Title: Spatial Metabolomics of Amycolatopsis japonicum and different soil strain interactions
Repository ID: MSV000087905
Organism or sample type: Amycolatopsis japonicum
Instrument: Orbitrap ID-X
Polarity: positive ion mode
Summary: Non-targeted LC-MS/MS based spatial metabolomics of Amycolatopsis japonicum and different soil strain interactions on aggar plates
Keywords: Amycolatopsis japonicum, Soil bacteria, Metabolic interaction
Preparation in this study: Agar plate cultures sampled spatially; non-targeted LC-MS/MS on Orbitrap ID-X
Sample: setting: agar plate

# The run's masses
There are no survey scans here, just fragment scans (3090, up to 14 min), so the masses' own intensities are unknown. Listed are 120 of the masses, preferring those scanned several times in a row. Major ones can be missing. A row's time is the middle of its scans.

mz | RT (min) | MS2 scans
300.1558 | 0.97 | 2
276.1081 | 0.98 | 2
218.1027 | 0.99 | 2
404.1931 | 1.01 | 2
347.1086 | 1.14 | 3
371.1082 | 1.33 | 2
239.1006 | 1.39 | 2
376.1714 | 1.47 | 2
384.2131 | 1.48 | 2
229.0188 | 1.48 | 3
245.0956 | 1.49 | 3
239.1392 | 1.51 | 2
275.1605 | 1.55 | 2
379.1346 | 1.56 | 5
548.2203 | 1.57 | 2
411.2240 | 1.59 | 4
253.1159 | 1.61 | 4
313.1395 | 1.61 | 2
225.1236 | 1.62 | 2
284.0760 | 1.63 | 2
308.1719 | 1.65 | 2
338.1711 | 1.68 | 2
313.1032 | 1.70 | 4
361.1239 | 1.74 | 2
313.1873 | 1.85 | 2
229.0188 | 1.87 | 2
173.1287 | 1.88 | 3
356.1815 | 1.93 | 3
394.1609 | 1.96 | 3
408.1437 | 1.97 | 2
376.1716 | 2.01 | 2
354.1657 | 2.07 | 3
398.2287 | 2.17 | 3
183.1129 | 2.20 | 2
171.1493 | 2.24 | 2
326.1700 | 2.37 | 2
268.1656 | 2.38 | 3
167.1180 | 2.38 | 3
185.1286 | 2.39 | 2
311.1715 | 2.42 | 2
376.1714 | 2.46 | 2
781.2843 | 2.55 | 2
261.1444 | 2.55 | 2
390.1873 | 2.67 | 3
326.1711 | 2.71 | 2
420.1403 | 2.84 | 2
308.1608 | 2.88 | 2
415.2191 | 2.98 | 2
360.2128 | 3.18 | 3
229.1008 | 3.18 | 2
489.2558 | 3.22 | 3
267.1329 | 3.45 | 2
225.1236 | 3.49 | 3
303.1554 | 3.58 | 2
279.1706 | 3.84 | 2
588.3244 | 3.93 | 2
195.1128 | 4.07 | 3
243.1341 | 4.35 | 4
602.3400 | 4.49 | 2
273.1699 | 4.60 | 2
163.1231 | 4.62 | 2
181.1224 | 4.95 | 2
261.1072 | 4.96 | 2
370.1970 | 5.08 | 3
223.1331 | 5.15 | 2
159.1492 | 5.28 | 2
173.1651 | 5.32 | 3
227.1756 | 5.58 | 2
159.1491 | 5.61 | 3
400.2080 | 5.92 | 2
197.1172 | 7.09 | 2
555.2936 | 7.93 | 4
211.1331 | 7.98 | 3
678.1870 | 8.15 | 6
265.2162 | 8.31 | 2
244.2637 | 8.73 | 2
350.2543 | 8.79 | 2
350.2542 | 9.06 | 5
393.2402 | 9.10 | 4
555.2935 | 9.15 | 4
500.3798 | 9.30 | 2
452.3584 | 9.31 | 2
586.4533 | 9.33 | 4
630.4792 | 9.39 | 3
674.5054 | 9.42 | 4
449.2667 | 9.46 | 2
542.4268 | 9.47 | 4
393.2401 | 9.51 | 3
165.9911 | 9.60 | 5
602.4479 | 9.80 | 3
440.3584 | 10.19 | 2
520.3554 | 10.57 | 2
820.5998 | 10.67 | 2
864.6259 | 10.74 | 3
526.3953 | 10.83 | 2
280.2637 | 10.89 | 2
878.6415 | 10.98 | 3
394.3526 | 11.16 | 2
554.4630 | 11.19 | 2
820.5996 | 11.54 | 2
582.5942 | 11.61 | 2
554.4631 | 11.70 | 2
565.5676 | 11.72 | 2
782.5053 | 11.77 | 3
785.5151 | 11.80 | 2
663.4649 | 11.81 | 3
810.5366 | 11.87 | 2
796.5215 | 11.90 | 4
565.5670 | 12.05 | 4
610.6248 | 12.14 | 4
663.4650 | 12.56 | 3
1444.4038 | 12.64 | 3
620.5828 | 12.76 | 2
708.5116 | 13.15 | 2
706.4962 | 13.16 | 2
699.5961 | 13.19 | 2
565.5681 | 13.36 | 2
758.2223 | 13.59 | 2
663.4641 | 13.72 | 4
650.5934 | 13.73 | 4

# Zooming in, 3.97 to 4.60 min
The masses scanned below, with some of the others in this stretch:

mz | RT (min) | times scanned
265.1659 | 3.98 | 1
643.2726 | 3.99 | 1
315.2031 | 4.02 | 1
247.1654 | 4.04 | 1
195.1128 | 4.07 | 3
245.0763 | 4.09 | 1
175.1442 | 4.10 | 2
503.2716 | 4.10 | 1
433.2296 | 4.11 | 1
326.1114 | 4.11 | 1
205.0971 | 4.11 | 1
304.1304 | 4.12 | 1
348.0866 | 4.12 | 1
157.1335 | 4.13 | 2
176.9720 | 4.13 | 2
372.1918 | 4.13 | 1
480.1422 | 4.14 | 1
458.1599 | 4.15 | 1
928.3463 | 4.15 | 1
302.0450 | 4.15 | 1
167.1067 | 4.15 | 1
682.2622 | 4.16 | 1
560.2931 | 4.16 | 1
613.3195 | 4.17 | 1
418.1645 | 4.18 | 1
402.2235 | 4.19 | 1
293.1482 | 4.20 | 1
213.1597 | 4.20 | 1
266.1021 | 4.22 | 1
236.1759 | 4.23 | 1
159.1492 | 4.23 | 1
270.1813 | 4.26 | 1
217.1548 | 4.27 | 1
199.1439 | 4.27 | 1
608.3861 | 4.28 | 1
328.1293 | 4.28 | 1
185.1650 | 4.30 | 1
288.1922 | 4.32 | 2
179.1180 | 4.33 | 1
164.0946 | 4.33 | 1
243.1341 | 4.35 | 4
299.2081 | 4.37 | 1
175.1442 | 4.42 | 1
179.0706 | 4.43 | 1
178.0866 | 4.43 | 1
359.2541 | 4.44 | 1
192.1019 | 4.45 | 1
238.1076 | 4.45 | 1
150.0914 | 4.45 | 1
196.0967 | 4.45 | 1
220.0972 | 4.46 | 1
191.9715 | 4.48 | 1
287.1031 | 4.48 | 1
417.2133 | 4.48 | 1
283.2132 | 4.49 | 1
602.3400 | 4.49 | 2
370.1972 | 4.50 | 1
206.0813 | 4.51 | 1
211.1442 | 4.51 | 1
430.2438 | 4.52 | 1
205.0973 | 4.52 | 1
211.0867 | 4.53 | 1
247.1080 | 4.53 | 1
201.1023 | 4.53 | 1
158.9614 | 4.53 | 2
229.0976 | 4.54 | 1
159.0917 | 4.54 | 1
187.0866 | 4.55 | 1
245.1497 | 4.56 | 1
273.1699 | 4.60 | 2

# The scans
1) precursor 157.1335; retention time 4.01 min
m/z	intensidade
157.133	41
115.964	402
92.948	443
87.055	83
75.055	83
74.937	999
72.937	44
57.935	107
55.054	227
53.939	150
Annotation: Composition C8H17N2O+; not identified further. Another ion of the same compound would help confirm this. Some main peaks are unassigned, so the spectrum may be mixed.

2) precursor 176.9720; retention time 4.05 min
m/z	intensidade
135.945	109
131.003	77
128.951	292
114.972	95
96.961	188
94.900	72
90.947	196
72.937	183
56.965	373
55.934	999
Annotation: Likely inorganic or metal-containing ion. Estimated probability 0.80.

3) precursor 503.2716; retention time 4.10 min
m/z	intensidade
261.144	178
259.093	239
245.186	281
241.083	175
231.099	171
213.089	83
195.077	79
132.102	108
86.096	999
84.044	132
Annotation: Fragments: 245.186 C12H25N2O3+, 86.096 C5H12N+. Likely formula C22H38N4O9 ([M+H]+, ion C22H39N4O9+). Estimated probability 0.98. Likely class: Polypeptides.

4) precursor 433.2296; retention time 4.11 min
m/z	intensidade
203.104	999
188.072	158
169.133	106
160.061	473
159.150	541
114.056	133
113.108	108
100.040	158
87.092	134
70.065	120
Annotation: Fragments with one fitting formula: 169.133 C9H17N2O+, 160.061 C7H6N5+, 100.040 C4H6NO2+, 87.092 C4H11N2+, 70.065 C4H8N+. No formula scored well. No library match.

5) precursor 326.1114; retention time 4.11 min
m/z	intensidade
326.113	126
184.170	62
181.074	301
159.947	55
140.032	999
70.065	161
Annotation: Likely formula C15H17N3O4 ([M+Na]+, ion C15H17N3NaO4+). Estimated probability 0.90. Likely class: Carboxylic acids and derivatives. Another ion of the same compound would help confirm this.

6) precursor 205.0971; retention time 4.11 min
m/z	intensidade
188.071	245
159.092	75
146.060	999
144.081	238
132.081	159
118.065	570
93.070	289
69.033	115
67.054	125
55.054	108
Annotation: Formula C11H12N2O2, ion [M+H]+. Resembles Tryptophan (NC(Cc1c[nH]c2ccccc12)C(=O)O) but not peak for peak; possibly an isomer.

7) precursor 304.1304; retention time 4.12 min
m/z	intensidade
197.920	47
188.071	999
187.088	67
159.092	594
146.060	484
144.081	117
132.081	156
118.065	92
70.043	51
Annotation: Appears at about the same time as scan 5, and the two masses fit one molecule, C15H17N3O4, as [M+Na]+ there and [M+H]+ here. That would make the ion C15H18N3O4+.
Chance of each structure for C15H17N3O4 [M+H]+:
CC(=O)NCC(=O)NC(Cc1c[nH]c2ccccc12)C(=O)O (in silico): 0.18
none of these: 0.82

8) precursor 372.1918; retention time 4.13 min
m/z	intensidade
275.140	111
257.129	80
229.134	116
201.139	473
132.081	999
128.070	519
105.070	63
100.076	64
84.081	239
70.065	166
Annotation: Likely formula C20H25N3O4 ([M+H]+, ion C20H26N3O4+). Estimated probability 0.73. Likely class: Carboxylic acids and derivatives.

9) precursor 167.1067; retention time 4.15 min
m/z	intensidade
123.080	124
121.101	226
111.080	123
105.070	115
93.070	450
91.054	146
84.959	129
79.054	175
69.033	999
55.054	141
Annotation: Peaks explained: 121.101 C9H13+, 93.070 C7H9+, 79.054 C6H7+, 69.033 C4H5O+. Composition C10H15O2+; not identified further. Estimated probability 1.00.

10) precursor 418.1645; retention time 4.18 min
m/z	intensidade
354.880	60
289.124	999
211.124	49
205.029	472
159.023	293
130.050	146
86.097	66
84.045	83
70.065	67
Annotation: Fragments with one fitting formula: 86.097 C5H12N+, 84.045 C4H6NO+, 70.065 C4H8N+. No formula scored well. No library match.

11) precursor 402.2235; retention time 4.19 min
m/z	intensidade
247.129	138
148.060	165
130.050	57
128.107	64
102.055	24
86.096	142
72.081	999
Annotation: Likely formula C18H31N3O7 ([M+H]+, ion C18H32N3O7+). Estimated probability 1.00.

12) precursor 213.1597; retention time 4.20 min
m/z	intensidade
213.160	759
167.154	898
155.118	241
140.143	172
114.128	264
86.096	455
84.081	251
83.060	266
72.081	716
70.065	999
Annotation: Composition C11H21N2O2+; not identified further. Estimated probability 1.00.
Chance of each structure for C11H20N2O2 [M+H]+:
CCC(C)C(NC1=NCCCC1)C(=O)O (in silico): 0.09
CC(C)CC(NC1=NCCCC1)C(=O)O: 0.04
CC(C)C(NC1=NCCCCC1)C(=O)O: 0.03
none of these: 0.84

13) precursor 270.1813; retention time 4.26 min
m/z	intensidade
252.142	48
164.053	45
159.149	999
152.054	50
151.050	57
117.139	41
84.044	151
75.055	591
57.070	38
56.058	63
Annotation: Best ion formula, uncertain: C13H24N3O3+. Estimated probability 0.55.

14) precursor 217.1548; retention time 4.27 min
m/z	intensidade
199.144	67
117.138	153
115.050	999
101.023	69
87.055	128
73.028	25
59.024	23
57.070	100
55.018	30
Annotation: Likely formula C10H20N2O3 ([M+H]+, ion C10H21N2O3+). Estimated probability 1.00. Likely class: Fatty Acyls.

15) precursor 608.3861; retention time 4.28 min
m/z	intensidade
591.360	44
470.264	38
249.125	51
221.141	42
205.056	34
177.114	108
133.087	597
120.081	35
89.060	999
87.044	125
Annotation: C26H54O14, seen as [M+NH4]+; assigned to HO-PEG13-OH, OCCOCCOCCOCCOCCOCCOCCOCCOCCOCCOCCOCCOCCO. Estimated probability 0.96. Likely class: Organooxygen compounds.
Chance of each structure for C26H54O14 [M+NH4]+:
HO-PEG13-OH, OCCOCCOCCOCCOCCOCCOCCOCCOCCOCCOCCOCCOCCO: 0.96
none of these: 0.04

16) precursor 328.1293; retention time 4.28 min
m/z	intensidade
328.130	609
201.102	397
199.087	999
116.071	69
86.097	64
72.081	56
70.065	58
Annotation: Best ion formula, uncertain: C17H18N3O4+. Estimated probability 0.90.

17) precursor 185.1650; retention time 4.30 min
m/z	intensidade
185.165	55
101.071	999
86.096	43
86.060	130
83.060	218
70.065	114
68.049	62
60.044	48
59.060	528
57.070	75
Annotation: Assigned product ions: 101.071 C4H9N2O+, 83.060 C4H7N2+, 59.060 C2H7N2+. Composition C10H21N2O+; not identified further. Estimated probability 0.99.

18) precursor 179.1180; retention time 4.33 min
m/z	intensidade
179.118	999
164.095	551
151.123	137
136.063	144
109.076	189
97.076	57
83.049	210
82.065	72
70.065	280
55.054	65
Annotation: Composition C10H15N2O+; not identified further. Estimated probability 1.00.

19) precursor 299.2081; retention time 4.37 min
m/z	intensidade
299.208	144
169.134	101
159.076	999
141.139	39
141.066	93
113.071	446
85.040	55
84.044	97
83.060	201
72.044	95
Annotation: Best ion formula, uncertain: C14H27N4O3+. Estimated probability 0.81.

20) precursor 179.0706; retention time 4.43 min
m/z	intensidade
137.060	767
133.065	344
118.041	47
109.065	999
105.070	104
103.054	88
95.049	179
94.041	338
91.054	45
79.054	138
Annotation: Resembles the [M+H-H2O]+ spectrum of Tropic acid (O=C(O)C(CO)c1ccccc1, m/z 149.0597); the precursor differs by +CH2O. Ion formula C10H11O3+. The formula is firmer than the structure.

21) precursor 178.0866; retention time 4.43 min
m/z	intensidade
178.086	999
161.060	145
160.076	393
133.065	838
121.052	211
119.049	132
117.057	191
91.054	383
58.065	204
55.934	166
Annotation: Likely formula C10H11NO2 ([M+H]+, ion C10H12NO2+). Estimated probability 0.75.

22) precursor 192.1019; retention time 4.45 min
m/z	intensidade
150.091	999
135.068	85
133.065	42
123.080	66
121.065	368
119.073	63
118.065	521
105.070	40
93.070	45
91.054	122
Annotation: Composition C11H14NO2+; not identified further. Estimated probability 1.00.

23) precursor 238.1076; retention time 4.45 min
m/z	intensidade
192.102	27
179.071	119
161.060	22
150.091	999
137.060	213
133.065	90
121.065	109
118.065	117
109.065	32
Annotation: Assigned product ions: 150.091 C9H12NO+, 137.060 C8H9O2+. Likely formula C12H15NO4 ([M+H]+, ion C12H16NO4+). Estimated probability 0.98. Likely class: Carboxylic acids and derivatives.

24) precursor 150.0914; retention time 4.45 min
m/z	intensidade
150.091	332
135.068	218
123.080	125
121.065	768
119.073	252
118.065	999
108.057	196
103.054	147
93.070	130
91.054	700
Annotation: Composition C9H12NO+; not identified further. May be an in-source fragment. Estimated probability 1.00.

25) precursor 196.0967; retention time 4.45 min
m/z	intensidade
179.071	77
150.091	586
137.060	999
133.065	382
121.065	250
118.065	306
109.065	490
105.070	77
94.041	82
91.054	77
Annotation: Losses: CH2O2 (formic acid (or H2O + CO)) to 150.091, C2H5NO2 (glycine) to 121.065. Characteristic ions: 121.065 methoxybenzyl. 2-amino-3-(4-methoxyphenyl)propanoic acid, C10H13NO3, [M+H]+, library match (level 2). SMILES COc1ccc(CC(N)C(=O)O)cc1

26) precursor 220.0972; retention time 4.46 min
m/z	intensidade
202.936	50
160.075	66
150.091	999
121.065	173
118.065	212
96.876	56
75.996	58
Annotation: Elutes with scan 23, and together they fit one molecule, C12H15NO4, as [M+H]+ there and [M+H-H2O]+ here. The ion is then C12H14NO3+.

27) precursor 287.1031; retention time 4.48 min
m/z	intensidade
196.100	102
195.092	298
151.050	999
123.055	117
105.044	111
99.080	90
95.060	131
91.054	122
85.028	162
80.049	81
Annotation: Assigned product ions: 195.092 C13H11N2+, 151.050 C7H7N2O2+, 85.028 C4H5O2+. Likely formula C15H14N2O4 ([M+H]+, ion C15H15N2O4+). Estimated probability 0.97.

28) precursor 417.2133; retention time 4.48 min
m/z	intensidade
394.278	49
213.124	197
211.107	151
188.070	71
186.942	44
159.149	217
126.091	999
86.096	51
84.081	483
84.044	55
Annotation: Peaks explained: 126.091 C7H12NO+, 84.081 C5H10N+. Likely formula C21H28N4O5 ([M+H]+, ion C21H29N4O5+). Estimated probability 0.98.
Chance of each structure for C21H28N4O5 [M+H]+:
CC(=O)NCCCCC(NC(C)=O)C(=O)NC(Cc1c[nH]c2ccccc12)C(=O)O (in silico): 0.17
none of these: 0.83

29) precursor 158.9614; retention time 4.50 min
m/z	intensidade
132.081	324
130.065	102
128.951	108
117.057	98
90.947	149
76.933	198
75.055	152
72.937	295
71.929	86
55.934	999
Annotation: Likely salt cluster ion. Estimated probability 0.80.

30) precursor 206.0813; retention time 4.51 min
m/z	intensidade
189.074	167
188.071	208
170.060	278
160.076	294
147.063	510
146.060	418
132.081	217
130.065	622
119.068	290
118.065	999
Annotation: Precursor loses 2 H2O to 170.060, CH2O2 to 160.076, C2H4O2 to 146.060, C2H2O3 to 132.081. [M+H]+ of C11H11NO3, probably Indolelactic acid, O=C(O)C(O)Cc1c[nH]c2ccccc12. Estimated probability 0.88. Likely class: Indoles and derivatives.
Chance of each structure for C11H11NO3 [M+H]+:
Indolelactic acid, O=C(O)C(O)Cc1c[nH]c2ccccc12: 0.88
none of these: 0.12

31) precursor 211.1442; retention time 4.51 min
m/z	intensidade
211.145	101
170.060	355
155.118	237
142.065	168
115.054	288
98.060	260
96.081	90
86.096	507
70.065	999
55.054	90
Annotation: Peaks explained: 115.054 C9H7+, 98.060 C5H8NO+, 86.096 C5H12N+, 70.065 C4H8N+. [M+H]+ of C11H18N2O2; probably Cyclo(proline-leucine), CC(C)CC1NC(=O)C2CCCN2C1=O or a near isomer. Estimated probability 0.79.
Chance of each structure for C11H18N2O2 [M+H]+:
Cyclo(proline-leucine), CC(C)CC1NC(=O)C2CCCN2C1=O: 0.44
none of these: 0.56

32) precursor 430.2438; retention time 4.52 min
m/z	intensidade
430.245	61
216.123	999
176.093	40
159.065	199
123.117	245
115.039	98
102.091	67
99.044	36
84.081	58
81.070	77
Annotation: [M+H]+ of C21H35NO8, probably COC(=O)CCC(=O)OCCN1C(C)(C)CC(OC(=O)CCC(=O)OC)CC1(C)C. Estimated probability 0.78.
Chance of each structure for C21H35NO8 [M+H]+:
COC(=O)CCC(=O)OCCN1C(C)(C)CC(OC(=O)CCC(=O)OC)CC1(C)C: 0.78
none of these: 0.22

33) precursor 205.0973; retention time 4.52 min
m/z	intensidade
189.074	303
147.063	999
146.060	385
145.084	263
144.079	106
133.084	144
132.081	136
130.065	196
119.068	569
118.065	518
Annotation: Precursor loses C2H5NO2 to 130.065. Composition C11H13N2O2+; not identified further. Some main peaks are unassigned, so the spectrum may be mixed.

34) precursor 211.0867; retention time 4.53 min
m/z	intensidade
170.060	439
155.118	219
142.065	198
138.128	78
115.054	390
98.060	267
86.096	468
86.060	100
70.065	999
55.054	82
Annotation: Assigned product ions: 170.060 C11H8NO+, 142.065 C10H8N+, 115.054 C9H7+. Best ion formula, uncertain: C13H11N2O+.

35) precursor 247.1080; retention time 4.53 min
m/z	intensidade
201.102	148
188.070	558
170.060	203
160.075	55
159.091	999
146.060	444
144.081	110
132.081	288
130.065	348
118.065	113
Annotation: Assigned product ions: 188.070 C11H10NO2+, 159.091 C10H11N2+, 146.060 C9H8NO+, 130.065 C9H8N+. [M+H]+ of N-Acetyltryptophan (C13H14N2O3); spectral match. CC(O)=NC(Cc1c[nH]c2ccccc12)C(=O)O

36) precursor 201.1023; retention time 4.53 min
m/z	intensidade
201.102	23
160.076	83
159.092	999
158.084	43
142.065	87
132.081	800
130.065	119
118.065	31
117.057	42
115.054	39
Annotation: Composition C12H13N2O+; not identified further. May be an in-source fragment. Estimated probability 0.99.

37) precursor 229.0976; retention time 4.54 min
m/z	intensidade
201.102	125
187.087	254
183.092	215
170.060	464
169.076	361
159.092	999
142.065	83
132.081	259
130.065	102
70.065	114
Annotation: Comes out with scan 35, and together they fit one molecule, C13H14N2O3, as [M+H]+ there and [M+H-H2O]+ here. [M+H-H2O]+ of N-Acetyltryptophan (C13H14N2O3); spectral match. CC(O)=NC(Cc1c[nH]c2ccccc12)C(=O)O

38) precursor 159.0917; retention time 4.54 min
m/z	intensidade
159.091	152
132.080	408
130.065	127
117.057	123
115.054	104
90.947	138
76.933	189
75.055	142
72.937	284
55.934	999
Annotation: Precursor loses HCN to 132.080. Best ion formula, uncertain: C10H11N2+. Some main peaks are unassigned, so the spectrum may be mixed.

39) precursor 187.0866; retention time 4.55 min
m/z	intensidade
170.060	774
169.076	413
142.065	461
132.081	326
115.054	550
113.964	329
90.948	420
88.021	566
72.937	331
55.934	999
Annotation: Precursor loses NH3 to 170.060, H2O to 169.076, CH3NO to 142.065. Assigned product ions: 170.060 C11H8NO+, 169.076 C11H9N2+, 142.065 C10H8N+, 132.081 C9H10N+, 115.054 C9H7+. Composition C11H11N2O+; not identified further. May be an in-source fragment. Estimated probability 0.99.

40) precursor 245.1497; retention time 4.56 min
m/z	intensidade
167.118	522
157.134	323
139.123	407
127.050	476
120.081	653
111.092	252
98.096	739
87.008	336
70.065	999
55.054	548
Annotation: Likely formula C11H20N2O4 ([M+H]+, ion C11H21N2O4+). Estimated probability 0.85.

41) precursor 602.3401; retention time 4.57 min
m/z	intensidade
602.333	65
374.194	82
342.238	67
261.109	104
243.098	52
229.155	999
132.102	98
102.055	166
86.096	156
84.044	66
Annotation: Fragments with one fitting formula: 132.102 C6H14NO2+, 102.055 C4H8NO2+, 86.096 C5H12N+, 84.044 C4H6NO+. Possible markers: 86.096 (leucine or isoleucine immonium). No formula scored well. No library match.

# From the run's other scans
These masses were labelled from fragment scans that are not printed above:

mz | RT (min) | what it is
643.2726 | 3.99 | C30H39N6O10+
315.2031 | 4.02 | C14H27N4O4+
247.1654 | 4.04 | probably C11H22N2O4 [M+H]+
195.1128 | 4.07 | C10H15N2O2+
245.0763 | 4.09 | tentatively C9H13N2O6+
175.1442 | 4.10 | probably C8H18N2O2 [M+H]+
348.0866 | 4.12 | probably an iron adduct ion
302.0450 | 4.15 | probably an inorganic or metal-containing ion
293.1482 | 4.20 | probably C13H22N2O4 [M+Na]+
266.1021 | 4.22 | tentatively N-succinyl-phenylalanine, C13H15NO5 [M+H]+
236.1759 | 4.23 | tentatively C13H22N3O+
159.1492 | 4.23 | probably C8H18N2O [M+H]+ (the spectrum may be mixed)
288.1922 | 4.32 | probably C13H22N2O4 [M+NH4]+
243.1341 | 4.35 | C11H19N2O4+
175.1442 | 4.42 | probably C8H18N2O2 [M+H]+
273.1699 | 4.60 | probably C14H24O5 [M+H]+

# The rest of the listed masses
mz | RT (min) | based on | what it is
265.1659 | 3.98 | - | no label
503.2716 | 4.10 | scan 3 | probably C22H38N4O9 [M+H]+
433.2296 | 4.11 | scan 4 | no label
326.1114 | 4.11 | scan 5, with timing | probably [M+Na]+ of the molecule that gives 304.1304 (C15H17N3O4)
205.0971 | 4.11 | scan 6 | tentatively Tryptophan or an isomer, C11H12N2O2 [M+H]+
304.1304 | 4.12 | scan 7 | probably C15H17N3O4 [M+H]+
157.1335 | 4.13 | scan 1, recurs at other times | probably C8H17N2O+ (the spectrum may be mixed) (perhaps background, or a peak's tail)
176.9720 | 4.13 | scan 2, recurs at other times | probably an inorganic or metal-containing ion (perhaps background, or a peak's tail)
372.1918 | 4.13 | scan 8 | probably C20H25N3O4 [M+H]+
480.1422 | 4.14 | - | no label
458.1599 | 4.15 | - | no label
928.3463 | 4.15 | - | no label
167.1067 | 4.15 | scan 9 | C10H15O2+
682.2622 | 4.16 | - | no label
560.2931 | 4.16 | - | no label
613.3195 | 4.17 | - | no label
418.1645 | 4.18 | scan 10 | no label
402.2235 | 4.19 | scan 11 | probably C18H31N3O7 [M+H]+
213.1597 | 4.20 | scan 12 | C11H21N2O2+
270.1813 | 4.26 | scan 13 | tentatively C13H24N3O3+
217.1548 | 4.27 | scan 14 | probably C10H20N2O3 [M+H]+
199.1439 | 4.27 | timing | probably [M+H-H2O]+ of the molecule that gives 217.1548 (C10H20N2O3)
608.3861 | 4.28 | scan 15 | HO-PEG13-OH, C26H54O14 [M+NH4]+, usually a lab contaminant
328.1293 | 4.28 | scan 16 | tentatively C17H18N3O4+
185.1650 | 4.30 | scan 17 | C10H21N2O+
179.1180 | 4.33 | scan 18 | C10H15N2O+
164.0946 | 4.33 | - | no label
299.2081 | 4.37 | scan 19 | tentatively C14H27N4O3+
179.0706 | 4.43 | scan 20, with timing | probably [M+H-NH3]+ of the molecule that gives 196.0967 (putatively 2-amino-3-(4-methoxyphenyl)propanoic acid)
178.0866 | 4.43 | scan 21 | probably C10H11NO2 [M+H]+
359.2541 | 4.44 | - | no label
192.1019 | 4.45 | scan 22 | C11H14NO2+
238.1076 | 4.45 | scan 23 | probably C12H15NO4 [M+H]+
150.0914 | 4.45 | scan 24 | C9H12NO+
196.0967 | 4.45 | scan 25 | putatively 2-amino-3-(4-methoxyphenyl)propanoic acid, C10H13NO3 [M+H]+
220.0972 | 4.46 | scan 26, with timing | probably [M+H-H2O]+ of the molecule that gives 238.1076 (C12H15NO4)
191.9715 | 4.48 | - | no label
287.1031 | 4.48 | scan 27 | probably C15H14N2O4 [M+H]+
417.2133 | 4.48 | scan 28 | probably C21H28N4O5 [M+H]+
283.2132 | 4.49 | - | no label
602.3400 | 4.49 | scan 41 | no label
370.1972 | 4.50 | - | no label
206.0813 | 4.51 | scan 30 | likely Indolelactic acid, C11H11NO3 [M+H]+
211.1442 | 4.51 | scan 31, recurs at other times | likely Cyclo(proline-leucine) or an isomer, C11H18N2O2 [M+H]+ (perhaps background, or a peak's tail)
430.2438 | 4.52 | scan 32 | likely COC(=O)CCC(=O)OCCN1C(C)(C)CC(OC(=O)CCC(=O)OC)CC1(C)C, C21H35NO8 [M+H]+, usually a lab contaminant
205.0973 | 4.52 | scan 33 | probably C11H13N2O2+ (the spectrum may be mixed)
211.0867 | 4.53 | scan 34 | tentatively C13H11N2O+
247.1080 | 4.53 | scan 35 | putatively N-Acetyltryptophan, C13H14N2O3 [M+H]+
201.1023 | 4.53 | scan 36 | C12H13N2O+
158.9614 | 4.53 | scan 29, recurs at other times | probably a salt cluster ion (perhaps background, or a peak's tail)
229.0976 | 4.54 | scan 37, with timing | probably [M+H-H2O]+ of the molecule that gives 247.1080 (putatively N-Acetyltryptophan)
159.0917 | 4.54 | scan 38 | tentatively C10H11N2+ (the spectrum may be mixed)
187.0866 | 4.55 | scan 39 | C11H11N2O+
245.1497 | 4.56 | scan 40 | probably C11H20N2O4 [M+H]+

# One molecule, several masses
- At 4.12 min, 2 masses probably come from one molecule, C15H17N3O4: 304.1304 [M+H]+ and 326.1114 [M+Na]+.
- At 4.27 min, 2 masses probably come from one molecule, C10H20N2O3: 217.1548 [M+H]+ and 199.1439 [M+H-H2O]+.
- At 4.45 min, 2 masses probably come from one molecule, C12H15NO4: 238.1076 [M+H]+ and 220.0972 [M+H-H2O]+.
- At 4.45 min, 2 masses probably come from one molecule, putatively 2-amino-3-(4-methoxyphenyl)propanoic acid (C10H13NO3): 196.0967 [M+H]+ and 179.0706 [M+H-NH3]+.
- At 4.53 min, 2 masses probably come from one molecule, putatively N-Acetyltryptophan (C13H14N2O3): 247.1080 [M+H]+ and 229.0976 [M+H-H2O]+.